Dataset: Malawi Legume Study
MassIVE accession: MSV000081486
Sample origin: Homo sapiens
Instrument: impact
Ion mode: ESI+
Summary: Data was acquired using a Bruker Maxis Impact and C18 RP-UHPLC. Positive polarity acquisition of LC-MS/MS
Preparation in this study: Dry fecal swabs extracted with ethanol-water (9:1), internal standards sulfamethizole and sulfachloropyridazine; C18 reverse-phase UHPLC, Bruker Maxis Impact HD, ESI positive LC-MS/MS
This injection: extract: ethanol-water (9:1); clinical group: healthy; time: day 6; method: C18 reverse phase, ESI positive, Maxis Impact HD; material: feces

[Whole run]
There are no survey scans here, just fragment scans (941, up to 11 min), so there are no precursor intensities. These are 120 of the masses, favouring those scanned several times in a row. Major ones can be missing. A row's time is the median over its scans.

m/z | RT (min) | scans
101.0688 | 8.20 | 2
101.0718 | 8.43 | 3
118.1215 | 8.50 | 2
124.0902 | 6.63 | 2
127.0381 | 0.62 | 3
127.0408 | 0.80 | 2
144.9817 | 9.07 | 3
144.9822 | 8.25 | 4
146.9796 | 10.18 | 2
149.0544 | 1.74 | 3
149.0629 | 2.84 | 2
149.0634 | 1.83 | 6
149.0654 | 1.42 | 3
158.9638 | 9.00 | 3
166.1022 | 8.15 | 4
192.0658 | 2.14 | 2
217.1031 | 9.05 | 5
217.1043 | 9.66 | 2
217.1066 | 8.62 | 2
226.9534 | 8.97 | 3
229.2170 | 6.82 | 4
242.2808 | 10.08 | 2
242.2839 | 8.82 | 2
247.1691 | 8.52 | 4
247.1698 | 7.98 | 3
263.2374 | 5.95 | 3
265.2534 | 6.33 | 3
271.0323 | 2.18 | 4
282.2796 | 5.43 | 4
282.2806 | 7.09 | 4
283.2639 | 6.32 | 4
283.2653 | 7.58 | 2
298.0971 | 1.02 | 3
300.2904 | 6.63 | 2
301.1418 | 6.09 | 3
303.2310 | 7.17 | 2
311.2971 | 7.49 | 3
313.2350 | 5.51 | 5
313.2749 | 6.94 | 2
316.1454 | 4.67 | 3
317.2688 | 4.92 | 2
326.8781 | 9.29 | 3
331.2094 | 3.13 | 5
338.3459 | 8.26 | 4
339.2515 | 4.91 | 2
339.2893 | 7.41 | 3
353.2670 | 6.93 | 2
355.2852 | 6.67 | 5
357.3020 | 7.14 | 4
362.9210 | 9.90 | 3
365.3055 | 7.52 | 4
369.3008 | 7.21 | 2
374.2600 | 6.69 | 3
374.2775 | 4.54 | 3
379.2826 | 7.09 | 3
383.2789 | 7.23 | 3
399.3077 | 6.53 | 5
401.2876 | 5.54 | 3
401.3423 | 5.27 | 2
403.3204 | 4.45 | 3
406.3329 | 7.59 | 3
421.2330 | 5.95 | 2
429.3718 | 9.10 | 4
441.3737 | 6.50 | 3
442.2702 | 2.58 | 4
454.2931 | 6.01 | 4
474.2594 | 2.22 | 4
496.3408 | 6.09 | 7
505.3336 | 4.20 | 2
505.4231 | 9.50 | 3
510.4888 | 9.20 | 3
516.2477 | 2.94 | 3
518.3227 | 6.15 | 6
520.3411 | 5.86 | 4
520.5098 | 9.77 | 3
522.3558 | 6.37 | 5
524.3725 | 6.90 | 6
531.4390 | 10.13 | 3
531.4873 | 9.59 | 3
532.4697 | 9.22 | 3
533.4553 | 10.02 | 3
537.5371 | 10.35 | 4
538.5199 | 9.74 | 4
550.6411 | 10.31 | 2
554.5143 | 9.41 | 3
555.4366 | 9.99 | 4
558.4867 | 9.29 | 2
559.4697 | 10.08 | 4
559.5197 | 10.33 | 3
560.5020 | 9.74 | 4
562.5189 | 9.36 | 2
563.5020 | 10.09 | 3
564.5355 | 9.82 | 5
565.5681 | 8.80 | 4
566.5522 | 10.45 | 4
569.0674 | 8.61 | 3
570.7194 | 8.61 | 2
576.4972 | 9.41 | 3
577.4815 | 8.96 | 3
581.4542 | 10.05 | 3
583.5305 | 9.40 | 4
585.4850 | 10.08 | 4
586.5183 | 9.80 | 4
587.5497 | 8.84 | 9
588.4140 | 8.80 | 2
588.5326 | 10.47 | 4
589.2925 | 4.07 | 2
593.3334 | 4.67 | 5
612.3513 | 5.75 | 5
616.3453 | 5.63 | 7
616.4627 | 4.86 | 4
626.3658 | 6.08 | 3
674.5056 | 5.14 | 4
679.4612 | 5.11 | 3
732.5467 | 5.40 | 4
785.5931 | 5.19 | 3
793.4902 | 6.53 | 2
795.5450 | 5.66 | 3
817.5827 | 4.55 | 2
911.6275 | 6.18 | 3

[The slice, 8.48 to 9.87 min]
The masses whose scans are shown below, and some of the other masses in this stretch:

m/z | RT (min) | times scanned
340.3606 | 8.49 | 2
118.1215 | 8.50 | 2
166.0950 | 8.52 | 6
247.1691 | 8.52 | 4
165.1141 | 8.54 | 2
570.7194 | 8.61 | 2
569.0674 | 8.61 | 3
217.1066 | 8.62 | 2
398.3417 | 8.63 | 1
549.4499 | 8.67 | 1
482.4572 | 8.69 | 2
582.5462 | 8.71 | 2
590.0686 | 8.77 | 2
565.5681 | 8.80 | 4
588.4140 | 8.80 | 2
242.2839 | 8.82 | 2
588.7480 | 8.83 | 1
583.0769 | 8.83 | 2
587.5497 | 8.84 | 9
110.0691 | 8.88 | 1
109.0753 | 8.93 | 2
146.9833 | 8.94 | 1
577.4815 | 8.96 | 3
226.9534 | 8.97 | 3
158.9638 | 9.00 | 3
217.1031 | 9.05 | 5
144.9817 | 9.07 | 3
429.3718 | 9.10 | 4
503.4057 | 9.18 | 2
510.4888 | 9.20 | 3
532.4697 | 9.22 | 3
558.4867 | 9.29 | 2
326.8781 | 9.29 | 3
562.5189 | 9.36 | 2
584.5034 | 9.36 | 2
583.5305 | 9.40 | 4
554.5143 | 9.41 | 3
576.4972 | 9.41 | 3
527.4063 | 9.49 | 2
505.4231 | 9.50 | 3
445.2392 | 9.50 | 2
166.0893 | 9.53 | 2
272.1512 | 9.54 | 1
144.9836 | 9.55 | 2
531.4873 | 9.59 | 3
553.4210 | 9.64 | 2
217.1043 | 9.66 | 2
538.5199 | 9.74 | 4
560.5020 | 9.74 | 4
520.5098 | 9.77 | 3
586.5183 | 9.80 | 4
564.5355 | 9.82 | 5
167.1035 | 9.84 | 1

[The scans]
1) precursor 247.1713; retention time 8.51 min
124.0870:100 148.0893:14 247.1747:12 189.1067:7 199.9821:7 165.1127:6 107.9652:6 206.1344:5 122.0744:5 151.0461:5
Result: Tentative composition C16H23O2+. This scan alone may not settle the call.

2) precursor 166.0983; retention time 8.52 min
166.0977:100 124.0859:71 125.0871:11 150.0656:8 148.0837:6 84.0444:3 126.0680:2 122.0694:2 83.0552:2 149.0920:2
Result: C8H12N3O+; most likely C8H11N3O as [M+H]+. No structure assigned.
Peak assignments:
124.0859 C6H10N3+ (C2H2O lost)
150.0656 C7H8N3O+ (CH4 lost)
166.0977 C8H12N3O+ (precursor)
Possible structures for C8H11N3O [M+H]+ (probability):
6% N-(2,4-diaminophenyl)acetamide, CC(=O)Nc1ccc(N)cc1N
5% CC(=O)Nc1ccc(C)c(N)n1 (in silico)
4% CC(=O)Nc1nc(N)ccc1C (in silico)
4% CC(=O)Nc1cc(C)cc(N)n1 (in silico)
81% none of these

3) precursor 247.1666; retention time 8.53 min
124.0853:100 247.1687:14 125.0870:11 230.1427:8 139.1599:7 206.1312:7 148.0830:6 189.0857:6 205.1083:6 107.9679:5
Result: Tentative composition C12H19N6+. This scan alone may not settle the call. Much of the strong signal is not assigned to this ion.

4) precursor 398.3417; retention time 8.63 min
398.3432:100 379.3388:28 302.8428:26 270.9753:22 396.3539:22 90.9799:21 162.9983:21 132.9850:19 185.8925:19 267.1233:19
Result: Tentative composition C27H44NO+. This scan alone may not settle the call. Much of the strong signal is not assigned to this ion.

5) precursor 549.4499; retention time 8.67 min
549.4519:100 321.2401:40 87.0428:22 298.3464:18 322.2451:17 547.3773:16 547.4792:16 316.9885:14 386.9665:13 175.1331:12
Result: Tentative composition C32H62NaO5+. Another ion of the same compound would help confirm this.

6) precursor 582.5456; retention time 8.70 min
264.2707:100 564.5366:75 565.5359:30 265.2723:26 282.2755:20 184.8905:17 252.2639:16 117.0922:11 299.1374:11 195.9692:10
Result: Composition C36H72NO4+; not identified further. This scan alone may not settle the call.

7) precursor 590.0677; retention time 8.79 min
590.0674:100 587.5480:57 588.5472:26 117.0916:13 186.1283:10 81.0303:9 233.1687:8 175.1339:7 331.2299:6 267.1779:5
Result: Likely inorganic or metal-containing ion.

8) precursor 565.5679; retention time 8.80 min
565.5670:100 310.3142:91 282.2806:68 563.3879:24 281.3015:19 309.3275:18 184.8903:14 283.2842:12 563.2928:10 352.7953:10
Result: Tentative composition C36H73N2O2+.

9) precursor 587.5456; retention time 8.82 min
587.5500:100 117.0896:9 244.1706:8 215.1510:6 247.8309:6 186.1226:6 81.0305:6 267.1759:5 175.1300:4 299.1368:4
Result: Tentative composition C36H72N2NaO2+. Another ion of the same compound would help confirm this.

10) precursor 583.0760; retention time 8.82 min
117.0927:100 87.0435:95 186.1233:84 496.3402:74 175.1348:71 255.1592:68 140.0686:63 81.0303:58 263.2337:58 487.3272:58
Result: Likely inorganic or metal-containing ion. This scan alone may not settle the call.

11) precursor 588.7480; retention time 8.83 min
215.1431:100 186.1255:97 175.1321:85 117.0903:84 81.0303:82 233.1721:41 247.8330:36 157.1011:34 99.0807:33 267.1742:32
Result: By mass alone: 157.1011 C12H13+. No formula scored well. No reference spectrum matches.

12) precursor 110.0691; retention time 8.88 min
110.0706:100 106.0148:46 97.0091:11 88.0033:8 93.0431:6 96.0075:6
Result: Losses from the precursor: NH3 to 93.0431. No formula scored well. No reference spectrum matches.

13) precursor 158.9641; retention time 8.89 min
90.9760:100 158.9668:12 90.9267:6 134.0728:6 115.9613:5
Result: Likely salt cluster ion. This scan alone may not settle the call.

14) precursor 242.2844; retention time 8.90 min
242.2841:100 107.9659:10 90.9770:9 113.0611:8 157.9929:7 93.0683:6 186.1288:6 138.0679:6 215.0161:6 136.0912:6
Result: Tentative composition C16H36N+.

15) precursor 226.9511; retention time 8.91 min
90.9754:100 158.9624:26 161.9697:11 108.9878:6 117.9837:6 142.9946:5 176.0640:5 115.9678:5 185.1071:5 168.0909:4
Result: Likely salt cluster ion.

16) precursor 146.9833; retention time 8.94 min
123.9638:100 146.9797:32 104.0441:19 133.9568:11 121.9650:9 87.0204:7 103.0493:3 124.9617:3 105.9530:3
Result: Likely inorganic or metal-containing ion.

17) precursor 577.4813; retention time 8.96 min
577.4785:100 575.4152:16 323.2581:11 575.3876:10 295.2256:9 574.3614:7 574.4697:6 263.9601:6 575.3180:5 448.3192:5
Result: Tentative composition C36H65O5+. This scan alone may not settle the call.

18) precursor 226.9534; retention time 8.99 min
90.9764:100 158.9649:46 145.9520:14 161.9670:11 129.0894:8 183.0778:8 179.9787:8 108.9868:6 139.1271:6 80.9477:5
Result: Likely salt cluster ion.

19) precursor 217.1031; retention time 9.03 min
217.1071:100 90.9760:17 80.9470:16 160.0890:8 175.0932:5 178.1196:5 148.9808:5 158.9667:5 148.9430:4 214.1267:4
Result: Likely inorganic or metal-containing ion. This scan alone may not settle the call.

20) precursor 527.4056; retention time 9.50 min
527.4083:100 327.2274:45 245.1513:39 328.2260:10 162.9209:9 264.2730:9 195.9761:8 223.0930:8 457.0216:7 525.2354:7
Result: Ranked ion formulas (unconfirmed): C29H55N2O6+ 0.08. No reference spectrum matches.

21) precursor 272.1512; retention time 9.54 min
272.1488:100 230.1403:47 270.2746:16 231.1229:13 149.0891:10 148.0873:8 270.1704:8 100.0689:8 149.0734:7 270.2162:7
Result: Losses from the precursor: C2H2O to 230.1403. No formula scored well. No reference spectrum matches.

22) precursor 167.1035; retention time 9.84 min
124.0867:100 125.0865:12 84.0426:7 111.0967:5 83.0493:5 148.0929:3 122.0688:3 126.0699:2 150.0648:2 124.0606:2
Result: No formula scored well. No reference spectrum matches.

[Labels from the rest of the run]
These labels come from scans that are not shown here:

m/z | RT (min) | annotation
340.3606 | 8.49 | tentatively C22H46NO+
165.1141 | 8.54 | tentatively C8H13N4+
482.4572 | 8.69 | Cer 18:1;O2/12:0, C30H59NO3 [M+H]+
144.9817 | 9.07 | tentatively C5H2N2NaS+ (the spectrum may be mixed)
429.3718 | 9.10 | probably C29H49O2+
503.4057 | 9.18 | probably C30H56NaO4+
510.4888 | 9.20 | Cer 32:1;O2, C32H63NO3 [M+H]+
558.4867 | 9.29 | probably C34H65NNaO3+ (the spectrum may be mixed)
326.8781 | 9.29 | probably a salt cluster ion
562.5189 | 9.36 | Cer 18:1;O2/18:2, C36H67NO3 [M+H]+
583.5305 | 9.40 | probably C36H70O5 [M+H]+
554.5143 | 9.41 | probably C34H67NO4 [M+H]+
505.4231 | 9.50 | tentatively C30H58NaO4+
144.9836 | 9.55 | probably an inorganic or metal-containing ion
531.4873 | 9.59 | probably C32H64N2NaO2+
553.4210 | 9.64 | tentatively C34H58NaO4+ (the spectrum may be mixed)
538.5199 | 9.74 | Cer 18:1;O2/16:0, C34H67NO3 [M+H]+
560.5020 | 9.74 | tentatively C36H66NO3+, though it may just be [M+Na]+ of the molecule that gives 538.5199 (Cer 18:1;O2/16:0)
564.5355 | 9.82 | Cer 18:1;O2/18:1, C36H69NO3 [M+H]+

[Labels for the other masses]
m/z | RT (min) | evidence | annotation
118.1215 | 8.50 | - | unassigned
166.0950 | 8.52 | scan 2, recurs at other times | probably C8H11N3O [M+H]+ (perhaps background, or a peak's tail)
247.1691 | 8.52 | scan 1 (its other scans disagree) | tentatively C16H23O2+
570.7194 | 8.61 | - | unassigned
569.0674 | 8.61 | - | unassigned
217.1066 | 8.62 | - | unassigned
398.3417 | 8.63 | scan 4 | tentatively C27H44NO+ (the spectrum may be mixed)
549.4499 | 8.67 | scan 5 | tentatively C32H62NaO5+
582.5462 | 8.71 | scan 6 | probably C36H72NO4+
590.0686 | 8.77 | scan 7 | probably an inorganic or metal-containing ion
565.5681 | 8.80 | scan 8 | tentatively C36H73N2O2+
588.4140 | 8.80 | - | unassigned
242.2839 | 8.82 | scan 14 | tentatively C16H36N+
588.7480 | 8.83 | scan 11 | unassigned
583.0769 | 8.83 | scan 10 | probably an inorganic or metal-containing ion
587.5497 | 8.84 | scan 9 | tentatively C36H72N2NaO2+
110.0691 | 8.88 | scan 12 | unassigned
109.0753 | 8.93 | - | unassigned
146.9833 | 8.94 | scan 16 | probably an inorganic or metal-containing ion
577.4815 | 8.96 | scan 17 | tentatively C36H65O5+
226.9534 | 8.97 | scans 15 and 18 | probably a salt cluster ion
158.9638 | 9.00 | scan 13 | probably a salt cluster ion
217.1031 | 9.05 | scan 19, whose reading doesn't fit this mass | unassigned
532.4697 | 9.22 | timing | probably [M+Na]+ of the molecule that gives 510.4888 (Cer 32:1;O2)
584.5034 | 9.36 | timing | probably [M+Na]+ of the molecule that gives 562.5189 (Cer 18:1;O2/18:2)
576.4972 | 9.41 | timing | probably [M+Na]+ of the molecule that gives 554.5143 (C34H67NO4)
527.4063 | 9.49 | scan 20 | unassigned
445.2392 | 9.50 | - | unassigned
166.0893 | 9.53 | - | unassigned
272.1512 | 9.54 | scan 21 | unassigned
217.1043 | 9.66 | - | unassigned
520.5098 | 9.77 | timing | probably [M+H-H2O]+ of the molecule that gives 538.5199 (Cer 18:1;O2/16:0)
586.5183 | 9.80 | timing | probably [M+Na]+ of the molecule that gives 564.5355 (Cer 18:1;O2/18:1)
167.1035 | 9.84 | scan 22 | unassigned

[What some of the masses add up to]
- At 9.20 min, 2 masses probably come from one molecule, Cer 32:1;O2 (C32H63NO3): 510.4888 [M+H]+ and 532.4697 [M+Na]+.
- At 9.36 min, 2 masses probably come from one molecule, Cer 18:1;O2/18:2 (C36H67NO3): 562.5189 [M+H]+ and 584.5034 [M+Na]+.
- At 9.41 min, 2 masses probably come from one molecule, C34H67NO4: 554.5143 [M+H]+ and 576.4972 [M+Na]+.
- At 9.74 min, 2 masses probably come from one molecule, Cer 18:1;O2/16:0 (C34H67NO3): 538.5199 [M+H]+ and 520.5098 [M+H-H2O]+.
- At 9.82 min, 2 masses probably come from one molecule, Cer 18:1;O2/18:1 (C36H69NO3): 564.5355 [M+H]+ and 586.5183 [M+Na]+.